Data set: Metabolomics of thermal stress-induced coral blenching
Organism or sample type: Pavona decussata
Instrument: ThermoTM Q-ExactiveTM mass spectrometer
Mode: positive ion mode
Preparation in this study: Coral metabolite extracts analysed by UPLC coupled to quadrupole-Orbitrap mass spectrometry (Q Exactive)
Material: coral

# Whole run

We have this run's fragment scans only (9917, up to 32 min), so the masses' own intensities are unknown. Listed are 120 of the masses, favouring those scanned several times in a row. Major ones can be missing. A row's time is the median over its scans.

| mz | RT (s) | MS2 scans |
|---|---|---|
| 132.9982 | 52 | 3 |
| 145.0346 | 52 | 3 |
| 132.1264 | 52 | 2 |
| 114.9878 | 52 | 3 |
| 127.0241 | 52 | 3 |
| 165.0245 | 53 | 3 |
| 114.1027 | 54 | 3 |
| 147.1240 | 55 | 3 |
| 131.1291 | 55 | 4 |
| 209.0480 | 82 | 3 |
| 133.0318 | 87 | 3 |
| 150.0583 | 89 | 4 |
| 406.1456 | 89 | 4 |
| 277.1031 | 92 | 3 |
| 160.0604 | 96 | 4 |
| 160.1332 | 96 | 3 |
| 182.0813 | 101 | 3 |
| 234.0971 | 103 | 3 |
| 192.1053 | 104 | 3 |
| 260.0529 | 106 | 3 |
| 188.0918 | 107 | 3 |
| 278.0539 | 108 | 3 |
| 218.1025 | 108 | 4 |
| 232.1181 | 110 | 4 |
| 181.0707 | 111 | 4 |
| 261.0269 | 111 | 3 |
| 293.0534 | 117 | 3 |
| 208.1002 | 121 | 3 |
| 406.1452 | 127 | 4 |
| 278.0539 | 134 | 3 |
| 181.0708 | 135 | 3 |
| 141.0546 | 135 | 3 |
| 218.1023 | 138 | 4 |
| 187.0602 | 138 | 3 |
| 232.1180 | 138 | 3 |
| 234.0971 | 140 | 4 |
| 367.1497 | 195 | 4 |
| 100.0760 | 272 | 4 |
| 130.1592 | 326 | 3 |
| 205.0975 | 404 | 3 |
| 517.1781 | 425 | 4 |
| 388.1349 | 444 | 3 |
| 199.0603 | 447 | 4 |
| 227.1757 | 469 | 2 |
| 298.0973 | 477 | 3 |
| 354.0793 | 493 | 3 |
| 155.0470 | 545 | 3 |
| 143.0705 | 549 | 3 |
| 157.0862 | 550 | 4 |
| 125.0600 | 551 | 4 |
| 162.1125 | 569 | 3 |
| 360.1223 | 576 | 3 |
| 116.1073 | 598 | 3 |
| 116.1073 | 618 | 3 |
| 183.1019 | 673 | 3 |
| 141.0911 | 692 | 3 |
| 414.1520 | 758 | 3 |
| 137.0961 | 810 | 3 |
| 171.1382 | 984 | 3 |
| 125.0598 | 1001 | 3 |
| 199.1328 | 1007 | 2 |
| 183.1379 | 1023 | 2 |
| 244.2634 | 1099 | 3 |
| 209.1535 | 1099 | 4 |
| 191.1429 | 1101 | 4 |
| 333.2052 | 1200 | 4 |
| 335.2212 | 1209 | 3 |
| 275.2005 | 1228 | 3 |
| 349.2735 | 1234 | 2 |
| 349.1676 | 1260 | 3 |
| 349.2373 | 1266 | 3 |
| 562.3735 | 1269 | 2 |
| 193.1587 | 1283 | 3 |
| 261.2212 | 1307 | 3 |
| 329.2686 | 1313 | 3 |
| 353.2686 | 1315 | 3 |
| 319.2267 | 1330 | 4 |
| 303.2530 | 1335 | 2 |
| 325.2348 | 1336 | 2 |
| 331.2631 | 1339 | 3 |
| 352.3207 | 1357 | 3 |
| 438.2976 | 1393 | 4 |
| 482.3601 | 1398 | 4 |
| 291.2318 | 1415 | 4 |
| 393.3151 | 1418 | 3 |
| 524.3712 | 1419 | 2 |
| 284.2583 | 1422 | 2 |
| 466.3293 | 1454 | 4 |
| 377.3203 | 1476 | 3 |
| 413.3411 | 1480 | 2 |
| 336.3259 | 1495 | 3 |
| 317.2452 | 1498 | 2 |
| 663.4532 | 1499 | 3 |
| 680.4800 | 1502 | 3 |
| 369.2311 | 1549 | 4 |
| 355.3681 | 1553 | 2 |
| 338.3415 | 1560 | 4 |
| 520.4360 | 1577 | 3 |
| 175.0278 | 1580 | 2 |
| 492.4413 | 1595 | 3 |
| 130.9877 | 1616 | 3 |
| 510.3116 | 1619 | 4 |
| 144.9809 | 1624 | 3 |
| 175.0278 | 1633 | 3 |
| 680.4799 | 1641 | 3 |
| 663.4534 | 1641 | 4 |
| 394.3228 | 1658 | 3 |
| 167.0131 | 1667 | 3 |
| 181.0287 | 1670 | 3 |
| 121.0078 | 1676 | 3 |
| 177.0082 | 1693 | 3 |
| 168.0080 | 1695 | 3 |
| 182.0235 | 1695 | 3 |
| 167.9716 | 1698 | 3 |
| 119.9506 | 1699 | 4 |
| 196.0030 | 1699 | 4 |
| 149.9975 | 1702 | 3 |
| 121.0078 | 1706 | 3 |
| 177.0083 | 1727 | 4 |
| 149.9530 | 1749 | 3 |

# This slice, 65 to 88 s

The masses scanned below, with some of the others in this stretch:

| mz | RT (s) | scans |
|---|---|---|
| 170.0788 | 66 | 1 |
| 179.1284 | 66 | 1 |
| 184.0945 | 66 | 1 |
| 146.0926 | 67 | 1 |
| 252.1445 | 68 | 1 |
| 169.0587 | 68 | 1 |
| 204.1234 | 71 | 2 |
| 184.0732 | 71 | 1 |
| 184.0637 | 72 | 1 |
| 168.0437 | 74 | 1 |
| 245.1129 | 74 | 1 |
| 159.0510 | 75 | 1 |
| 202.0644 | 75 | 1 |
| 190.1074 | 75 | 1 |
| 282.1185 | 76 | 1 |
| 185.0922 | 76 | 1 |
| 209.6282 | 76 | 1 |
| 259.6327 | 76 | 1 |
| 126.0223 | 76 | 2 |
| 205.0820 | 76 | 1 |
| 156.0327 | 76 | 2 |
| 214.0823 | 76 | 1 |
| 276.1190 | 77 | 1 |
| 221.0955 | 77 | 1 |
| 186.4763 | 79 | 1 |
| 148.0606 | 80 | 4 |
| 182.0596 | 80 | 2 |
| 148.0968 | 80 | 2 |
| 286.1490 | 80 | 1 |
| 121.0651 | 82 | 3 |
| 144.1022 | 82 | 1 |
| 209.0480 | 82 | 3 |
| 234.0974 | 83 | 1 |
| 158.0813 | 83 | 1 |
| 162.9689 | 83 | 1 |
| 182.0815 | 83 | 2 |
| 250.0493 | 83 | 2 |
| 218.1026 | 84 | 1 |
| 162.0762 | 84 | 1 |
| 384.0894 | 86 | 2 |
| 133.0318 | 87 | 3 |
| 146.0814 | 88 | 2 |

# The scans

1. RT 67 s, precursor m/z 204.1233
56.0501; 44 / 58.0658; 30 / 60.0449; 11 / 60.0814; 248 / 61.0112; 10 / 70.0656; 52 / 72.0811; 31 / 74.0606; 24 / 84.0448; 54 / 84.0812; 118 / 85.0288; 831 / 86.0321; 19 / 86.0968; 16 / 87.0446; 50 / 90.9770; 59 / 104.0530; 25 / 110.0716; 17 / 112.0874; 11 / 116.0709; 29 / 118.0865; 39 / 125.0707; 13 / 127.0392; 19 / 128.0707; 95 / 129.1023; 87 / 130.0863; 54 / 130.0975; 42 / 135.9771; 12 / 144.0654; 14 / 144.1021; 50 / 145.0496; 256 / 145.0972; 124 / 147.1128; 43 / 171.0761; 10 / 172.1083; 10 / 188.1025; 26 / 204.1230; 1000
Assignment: Assigned product ions: 145.0496 C6H9O4+, 85.0288 C4H5O2+, 60.0814 C3H10N+. The ion is C9H18NO4+. Likely class: Carboxylic acids and derivatives.

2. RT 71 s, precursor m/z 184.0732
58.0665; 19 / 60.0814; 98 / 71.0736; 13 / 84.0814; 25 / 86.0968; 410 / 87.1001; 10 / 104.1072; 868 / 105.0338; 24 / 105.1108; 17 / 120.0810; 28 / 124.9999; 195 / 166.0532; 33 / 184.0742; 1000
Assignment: Neutral losses: C3H9N to 124.9999, HPO3 to 104.1072, H3PO4 to 86.0968. Likely Phosphocholine, C[N+](C)(C)CCOP(=O)([O-])O (C5H15NO4P, [M]+). This scan alone may not settle the call.
Ranked candidates for C5H14NO4P [M]+: Phosphocholine, C[N+](C)(C)CCOP(=O)([O-])O: 88%; none of these: 12%

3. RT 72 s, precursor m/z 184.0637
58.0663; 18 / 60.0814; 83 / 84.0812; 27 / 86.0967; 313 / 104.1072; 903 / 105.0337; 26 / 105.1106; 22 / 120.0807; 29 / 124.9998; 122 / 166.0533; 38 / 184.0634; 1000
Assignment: Peaks explained: 166.0533 C5H12NO3S+, 104.1072 C5H14NO+, 86.0967 C5H12N+, 60.0814 C3H10N+. The ion is C5H14NO4S+. Likely class: Organic sulfuric acids and derivatives.

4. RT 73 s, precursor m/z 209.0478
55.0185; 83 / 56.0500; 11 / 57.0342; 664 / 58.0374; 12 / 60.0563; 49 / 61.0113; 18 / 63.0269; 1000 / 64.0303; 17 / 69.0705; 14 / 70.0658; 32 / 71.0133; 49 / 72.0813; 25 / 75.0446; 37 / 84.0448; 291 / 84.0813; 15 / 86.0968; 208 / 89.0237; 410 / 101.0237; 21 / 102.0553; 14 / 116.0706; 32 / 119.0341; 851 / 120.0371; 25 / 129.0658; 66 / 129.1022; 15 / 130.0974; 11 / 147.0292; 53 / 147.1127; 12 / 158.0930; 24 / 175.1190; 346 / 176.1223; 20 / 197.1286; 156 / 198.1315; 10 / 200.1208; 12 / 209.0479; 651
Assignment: Small ions: 147.0292 C5H7O5+, 129.0658 C5H9N2O2+, 119.0341 C4H7O4+, 89.0237 C3H5O3+, 57.0342 C3H5O+. No confident formula. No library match.

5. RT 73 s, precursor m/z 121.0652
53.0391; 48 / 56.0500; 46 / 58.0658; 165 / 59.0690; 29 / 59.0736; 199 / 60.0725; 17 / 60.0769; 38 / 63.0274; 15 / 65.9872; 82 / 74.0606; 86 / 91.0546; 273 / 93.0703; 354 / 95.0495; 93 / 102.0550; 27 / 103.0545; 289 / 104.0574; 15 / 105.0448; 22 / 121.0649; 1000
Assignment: Neutral losses: H2O to 103.0545, CO to 93.0703, CH2O to 91.0546. The ion is C8H9O+. This scan alone may not settle the call.

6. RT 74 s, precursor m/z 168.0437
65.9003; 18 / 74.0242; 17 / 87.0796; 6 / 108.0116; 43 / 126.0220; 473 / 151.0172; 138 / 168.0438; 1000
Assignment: Neutral losses: NH3 to 151.0172. Assigned ions: 151.0172 C3H7N2O3S+, 126.0220 C2H8NO3S+. Likely 2-carbamimidamidoethanesulfonic acid, N=C(N)NCCS(=O)(=O)O (C3H9N3O3S, [M+H]+). Likely class: Organic sulfonic acids and derivatives.
Ranked candidates for C3H9N3O3S [M+H]+: 2-carbamimidamidoethanesulfonic acid, N=C(N)NCCS(=O)(=O)O: 71%; none of these: 29%

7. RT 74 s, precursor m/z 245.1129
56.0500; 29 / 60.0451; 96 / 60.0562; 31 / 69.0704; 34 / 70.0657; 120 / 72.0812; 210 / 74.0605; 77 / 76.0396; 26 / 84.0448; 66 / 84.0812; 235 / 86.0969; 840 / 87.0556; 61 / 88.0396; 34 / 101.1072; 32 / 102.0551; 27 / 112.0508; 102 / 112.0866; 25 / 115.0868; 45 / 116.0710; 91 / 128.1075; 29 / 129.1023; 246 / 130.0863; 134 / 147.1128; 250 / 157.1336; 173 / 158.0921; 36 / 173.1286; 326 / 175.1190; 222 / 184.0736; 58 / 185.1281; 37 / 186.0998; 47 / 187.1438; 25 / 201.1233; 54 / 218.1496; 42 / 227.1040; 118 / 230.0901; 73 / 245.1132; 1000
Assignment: Neutral losses: C5H7NO3 to 116.0710. Best ion formula, uncertain: C10H17N2O5+. This spectrum alone may not be enough to confirm it.
Ranked candidates for C10H16N2O5 [M+H]+: Prolylglutamic acid, O=C(O)CCC(NC(=O)C1CCCN1)C(=O)O: 28%; none of these: 72%

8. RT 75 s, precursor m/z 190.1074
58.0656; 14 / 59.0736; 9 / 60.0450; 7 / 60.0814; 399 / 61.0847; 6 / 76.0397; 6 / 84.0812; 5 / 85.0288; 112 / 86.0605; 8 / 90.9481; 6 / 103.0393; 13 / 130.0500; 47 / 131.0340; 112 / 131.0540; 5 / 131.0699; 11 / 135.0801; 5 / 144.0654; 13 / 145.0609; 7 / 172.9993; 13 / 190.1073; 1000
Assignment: Assigned ions: 85.0288 C4H5O2+, 60.0814 C3H10N+. The ion is C8H16NO4+.

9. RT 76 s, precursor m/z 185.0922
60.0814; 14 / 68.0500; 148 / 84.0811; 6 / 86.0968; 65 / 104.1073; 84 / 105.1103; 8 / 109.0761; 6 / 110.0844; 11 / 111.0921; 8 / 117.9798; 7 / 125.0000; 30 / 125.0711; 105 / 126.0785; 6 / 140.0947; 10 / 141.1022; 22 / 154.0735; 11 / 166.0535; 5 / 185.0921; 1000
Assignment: Fragment formulas: 141.1022 C7H13N2O+, 125.0711 C6H9N2O+, 86.0968 C5H12N+, 68.0500 C4H6N+. The ion is C8H13N2O3+.
Ranked candidates for C8H12N2O3 [M+H]+: COC(C(=O)[O-])c1cn(C)c[n+]1C: 27%; none of these: 73%

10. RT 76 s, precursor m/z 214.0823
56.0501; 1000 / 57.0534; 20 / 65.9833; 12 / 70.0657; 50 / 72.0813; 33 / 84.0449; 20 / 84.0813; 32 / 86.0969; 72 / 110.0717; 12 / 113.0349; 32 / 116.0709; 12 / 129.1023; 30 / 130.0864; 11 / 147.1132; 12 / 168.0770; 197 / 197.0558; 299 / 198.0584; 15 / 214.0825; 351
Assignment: Fragments: 197.0558 C8H9N2O4+, 56.0501 C3H6N+. Ion C8H12N3O4+, likely [M+H]+ of C8H11N3O4; structure open. Likely class: Carboxylic acids and derivatives.

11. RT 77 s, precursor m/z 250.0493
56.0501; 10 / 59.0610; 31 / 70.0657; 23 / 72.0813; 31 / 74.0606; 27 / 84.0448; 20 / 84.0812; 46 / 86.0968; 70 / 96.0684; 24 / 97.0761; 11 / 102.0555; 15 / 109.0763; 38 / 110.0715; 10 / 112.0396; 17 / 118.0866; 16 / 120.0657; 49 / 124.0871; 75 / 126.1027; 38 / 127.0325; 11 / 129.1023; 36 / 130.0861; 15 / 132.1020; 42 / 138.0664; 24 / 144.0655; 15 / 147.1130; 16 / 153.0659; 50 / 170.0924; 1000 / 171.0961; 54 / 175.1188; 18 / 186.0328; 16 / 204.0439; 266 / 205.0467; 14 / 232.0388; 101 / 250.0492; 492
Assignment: Assigned product ions: 232.0388 C7H10N3O4S+, 204.0439 C6H10N3O3S+, 170.0924 C7H12N3O2+. Ion C7H12N3O5S+, likely [M+H]+ of C7H11N3O5S; structure open. Likely class: Carboxylic acids and derivatives.
Ranked candidates for C7H11N3O5S [M+H]+: Cn1cnc(CC(NS(=O)(=O)O)C(=O)O)c1 (in silico): 16%; Cn1cncc1CC(NS(=O)(=O)O)C(=O)O (in silico): 5%; none of these: 79%

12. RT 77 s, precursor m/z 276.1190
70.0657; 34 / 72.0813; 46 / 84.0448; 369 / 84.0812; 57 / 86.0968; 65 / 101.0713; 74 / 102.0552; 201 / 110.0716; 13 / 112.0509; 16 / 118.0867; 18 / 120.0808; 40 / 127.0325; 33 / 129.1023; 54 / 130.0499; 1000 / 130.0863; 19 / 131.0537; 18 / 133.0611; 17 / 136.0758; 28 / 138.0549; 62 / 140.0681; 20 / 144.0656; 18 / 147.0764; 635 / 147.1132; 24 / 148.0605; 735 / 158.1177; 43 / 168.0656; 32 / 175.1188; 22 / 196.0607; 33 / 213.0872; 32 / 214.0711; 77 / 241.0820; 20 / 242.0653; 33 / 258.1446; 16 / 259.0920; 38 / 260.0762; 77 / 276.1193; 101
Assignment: Fragments: 148.0605 C5H10NO4+, 147.0764 C5H11N2O3+, 130.0499 C5H8NO3+. The ion is C10H18N3O6+. Likely class: Carboxylic acids and derivatives.

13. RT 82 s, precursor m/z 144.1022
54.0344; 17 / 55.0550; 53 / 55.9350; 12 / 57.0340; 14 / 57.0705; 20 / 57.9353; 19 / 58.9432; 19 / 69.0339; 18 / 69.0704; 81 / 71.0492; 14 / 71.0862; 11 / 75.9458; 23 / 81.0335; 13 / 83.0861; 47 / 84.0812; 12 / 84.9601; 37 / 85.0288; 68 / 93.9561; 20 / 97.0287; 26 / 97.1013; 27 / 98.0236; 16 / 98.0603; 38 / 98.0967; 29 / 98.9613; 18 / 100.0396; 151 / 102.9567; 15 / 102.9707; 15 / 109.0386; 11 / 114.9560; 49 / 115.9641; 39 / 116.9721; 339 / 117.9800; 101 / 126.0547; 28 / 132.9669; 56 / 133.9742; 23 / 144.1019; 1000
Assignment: Neutral losses: C2H6O to 98.0603, C3H9N to 85.0288, C2H5NO2 to 69.0704. Assigned product ions: 100.0396 C4H6NO2+, 98.0603 C5H8NO+, 85.0288 C4H5O2+, 83.0861 C6H11+, 69.0704 C5H9+, 55.0550 C4H7+. Best ion formula, uncertain: C7H14NO2+.

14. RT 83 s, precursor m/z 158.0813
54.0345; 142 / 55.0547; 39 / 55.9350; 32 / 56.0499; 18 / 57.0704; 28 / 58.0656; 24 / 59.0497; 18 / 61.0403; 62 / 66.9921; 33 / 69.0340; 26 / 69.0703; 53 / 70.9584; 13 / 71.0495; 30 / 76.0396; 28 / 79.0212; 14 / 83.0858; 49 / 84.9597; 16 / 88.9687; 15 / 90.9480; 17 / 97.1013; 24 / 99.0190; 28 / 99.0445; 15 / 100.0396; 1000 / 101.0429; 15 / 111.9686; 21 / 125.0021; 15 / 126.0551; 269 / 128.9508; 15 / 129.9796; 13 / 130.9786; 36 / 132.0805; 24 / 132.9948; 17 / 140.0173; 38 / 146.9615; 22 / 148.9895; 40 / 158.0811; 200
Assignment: Fragments: 126.0551 C6H8NO2+, 100.0396 C4H6NO2+, 83.0858 C6H11+, 69.0703 C5H9+, 54.0345 C3H4N+. The ion is C7H12NO3+.
Ranked candidates for C7H11NO3 [M+H]+: COCCOC(=O)CCC#N (in silico): 7%; 1-(1-methoxyethyl)pyrrole-2,5-diol, COC(C)n1c(O)ccc1O: 3%; none of these: 90%

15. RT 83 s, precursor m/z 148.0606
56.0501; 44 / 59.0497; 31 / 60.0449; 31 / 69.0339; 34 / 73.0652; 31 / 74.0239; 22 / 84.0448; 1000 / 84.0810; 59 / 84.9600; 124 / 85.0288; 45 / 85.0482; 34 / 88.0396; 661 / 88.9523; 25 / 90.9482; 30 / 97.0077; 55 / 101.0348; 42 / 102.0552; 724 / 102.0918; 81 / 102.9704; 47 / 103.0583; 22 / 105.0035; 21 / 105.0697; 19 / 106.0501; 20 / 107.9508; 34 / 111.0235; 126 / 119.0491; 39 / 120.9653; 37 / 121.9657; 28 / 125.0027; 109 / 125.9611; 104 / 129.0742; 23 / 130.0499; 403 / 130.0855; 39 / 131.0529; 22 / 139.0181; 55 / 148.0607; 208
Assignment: Assigned product ions: 130.0499 C5H8NO3+, 102.0552 C4H8NO2+, 88.0396 C3H6NO2+, 85.0288 C4H5O2+, 84.0448 C4H6NO+, 56.0501 C3H6N+. Ion C5H10NO4+, likely [M+H]+ of C5H9NO4; structure open.
Ranked candidates for C5H9NO4 [M+H]+: glutamic acid, NC(CCC(=O)O)C(=O)O: 46%; N-acetylserine, CC(=O)NC(CO)C(=O)O: 8%; none of these: 46%

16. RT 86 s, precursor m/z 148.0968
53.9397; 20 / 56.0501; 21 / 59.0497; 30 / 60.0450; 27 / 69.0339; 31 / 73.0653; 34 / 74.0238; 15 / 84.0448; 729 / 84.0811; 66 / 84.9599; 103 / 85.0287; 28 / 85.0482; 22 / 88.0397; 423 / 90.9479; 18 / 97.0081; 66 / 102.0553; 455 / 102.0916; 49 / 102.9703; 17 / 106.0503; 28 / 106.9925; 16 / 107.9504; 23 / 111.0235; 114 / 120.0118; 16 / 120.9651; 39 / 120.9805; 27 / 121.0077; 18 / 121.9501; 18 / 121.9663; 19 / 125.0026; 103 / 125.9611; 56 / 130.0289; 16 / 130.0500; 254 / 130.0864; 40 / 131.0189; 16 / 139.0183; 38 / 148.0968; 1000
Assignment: Peaks explained: 102.0553 C4H8NO2+, 84.0448 C4H6NO+. The ion is C6H14NO3+.

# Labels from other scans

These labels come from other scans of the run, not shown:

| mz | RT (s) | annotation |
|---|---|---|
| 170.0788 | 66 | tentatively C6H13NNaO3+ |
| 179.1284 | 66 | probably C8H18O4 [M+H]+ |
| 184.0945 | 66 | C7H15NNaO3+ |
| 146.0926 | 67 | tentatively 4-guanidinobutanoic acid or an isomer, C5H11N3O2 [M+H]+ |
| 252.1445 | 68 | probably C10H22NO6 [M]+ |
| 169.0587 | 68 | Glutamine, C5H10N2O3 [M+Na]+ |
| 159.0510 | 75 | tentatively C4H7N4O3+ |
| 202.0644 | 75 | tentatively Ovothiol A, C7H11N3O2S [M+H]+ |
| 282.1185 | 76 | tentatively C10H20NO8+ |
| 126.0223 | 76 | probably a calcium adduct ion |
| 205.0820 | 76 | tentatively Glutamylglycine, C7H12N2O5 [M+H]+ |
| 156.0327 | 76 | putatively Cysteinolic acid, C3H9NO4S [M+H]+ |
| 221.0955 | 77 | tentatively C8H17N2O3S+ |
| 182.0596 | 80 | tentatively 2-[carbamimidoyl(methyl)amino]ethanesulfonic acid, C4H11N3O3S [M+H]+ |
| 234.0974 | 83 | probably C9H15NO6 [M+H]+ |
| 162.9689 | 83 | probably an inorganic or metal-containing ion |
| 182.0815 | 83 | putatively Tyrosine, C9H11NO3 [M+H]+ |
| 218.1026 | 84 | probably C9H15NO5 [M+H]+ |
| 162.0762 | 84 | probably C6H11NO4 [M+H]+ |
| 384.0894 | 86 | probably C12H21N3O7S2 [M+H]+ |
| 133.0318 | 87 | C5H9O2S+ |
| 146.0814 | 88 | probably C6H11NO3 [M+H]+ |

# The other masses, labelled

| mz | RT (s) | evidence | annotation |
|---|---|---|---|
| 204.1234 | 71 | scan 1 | C9H18NO4+ |
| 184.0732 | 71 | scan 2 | likely Phosphocholine, C5H15NO4P [M]+ |
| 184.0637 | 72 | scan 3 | C5H14NO4S+ |
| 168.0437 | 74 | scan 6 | likely 2-carbamimidamidoethanesulfonic acid, C3H9N3O3S [M+H]+ |
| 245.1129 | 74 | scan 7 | tentatively C10H17N2O5+ |
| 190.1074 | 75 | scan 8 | C8H16NO4+ |
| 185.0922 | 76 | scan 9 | C8H13N2O3+ |
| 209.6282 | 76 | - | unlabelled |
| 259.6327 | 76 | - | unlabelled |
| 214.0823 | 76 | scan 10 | probably C8H11N3O4 [M+H]+ |
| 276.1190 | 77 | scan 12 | C10H18N3O6+ |
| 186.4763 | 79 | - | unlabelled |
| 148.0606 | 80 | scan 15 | probably C5H9NO4 [M+H]+ |
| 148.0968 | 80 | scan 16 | C6H14NO3+ |
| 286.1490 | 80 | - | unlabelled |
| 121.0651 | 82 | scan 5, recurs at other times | probably C8H9O+ (perhaps background, or a peak's tail) |
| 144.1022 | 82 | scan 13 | tentatively C7H14NO2+ |
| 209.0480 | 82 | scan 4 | unlabelled |
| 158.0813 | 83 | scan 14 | C7H12NO3+ |
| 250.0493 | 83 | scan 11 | probably C7H11N3O5S [M+H]+ |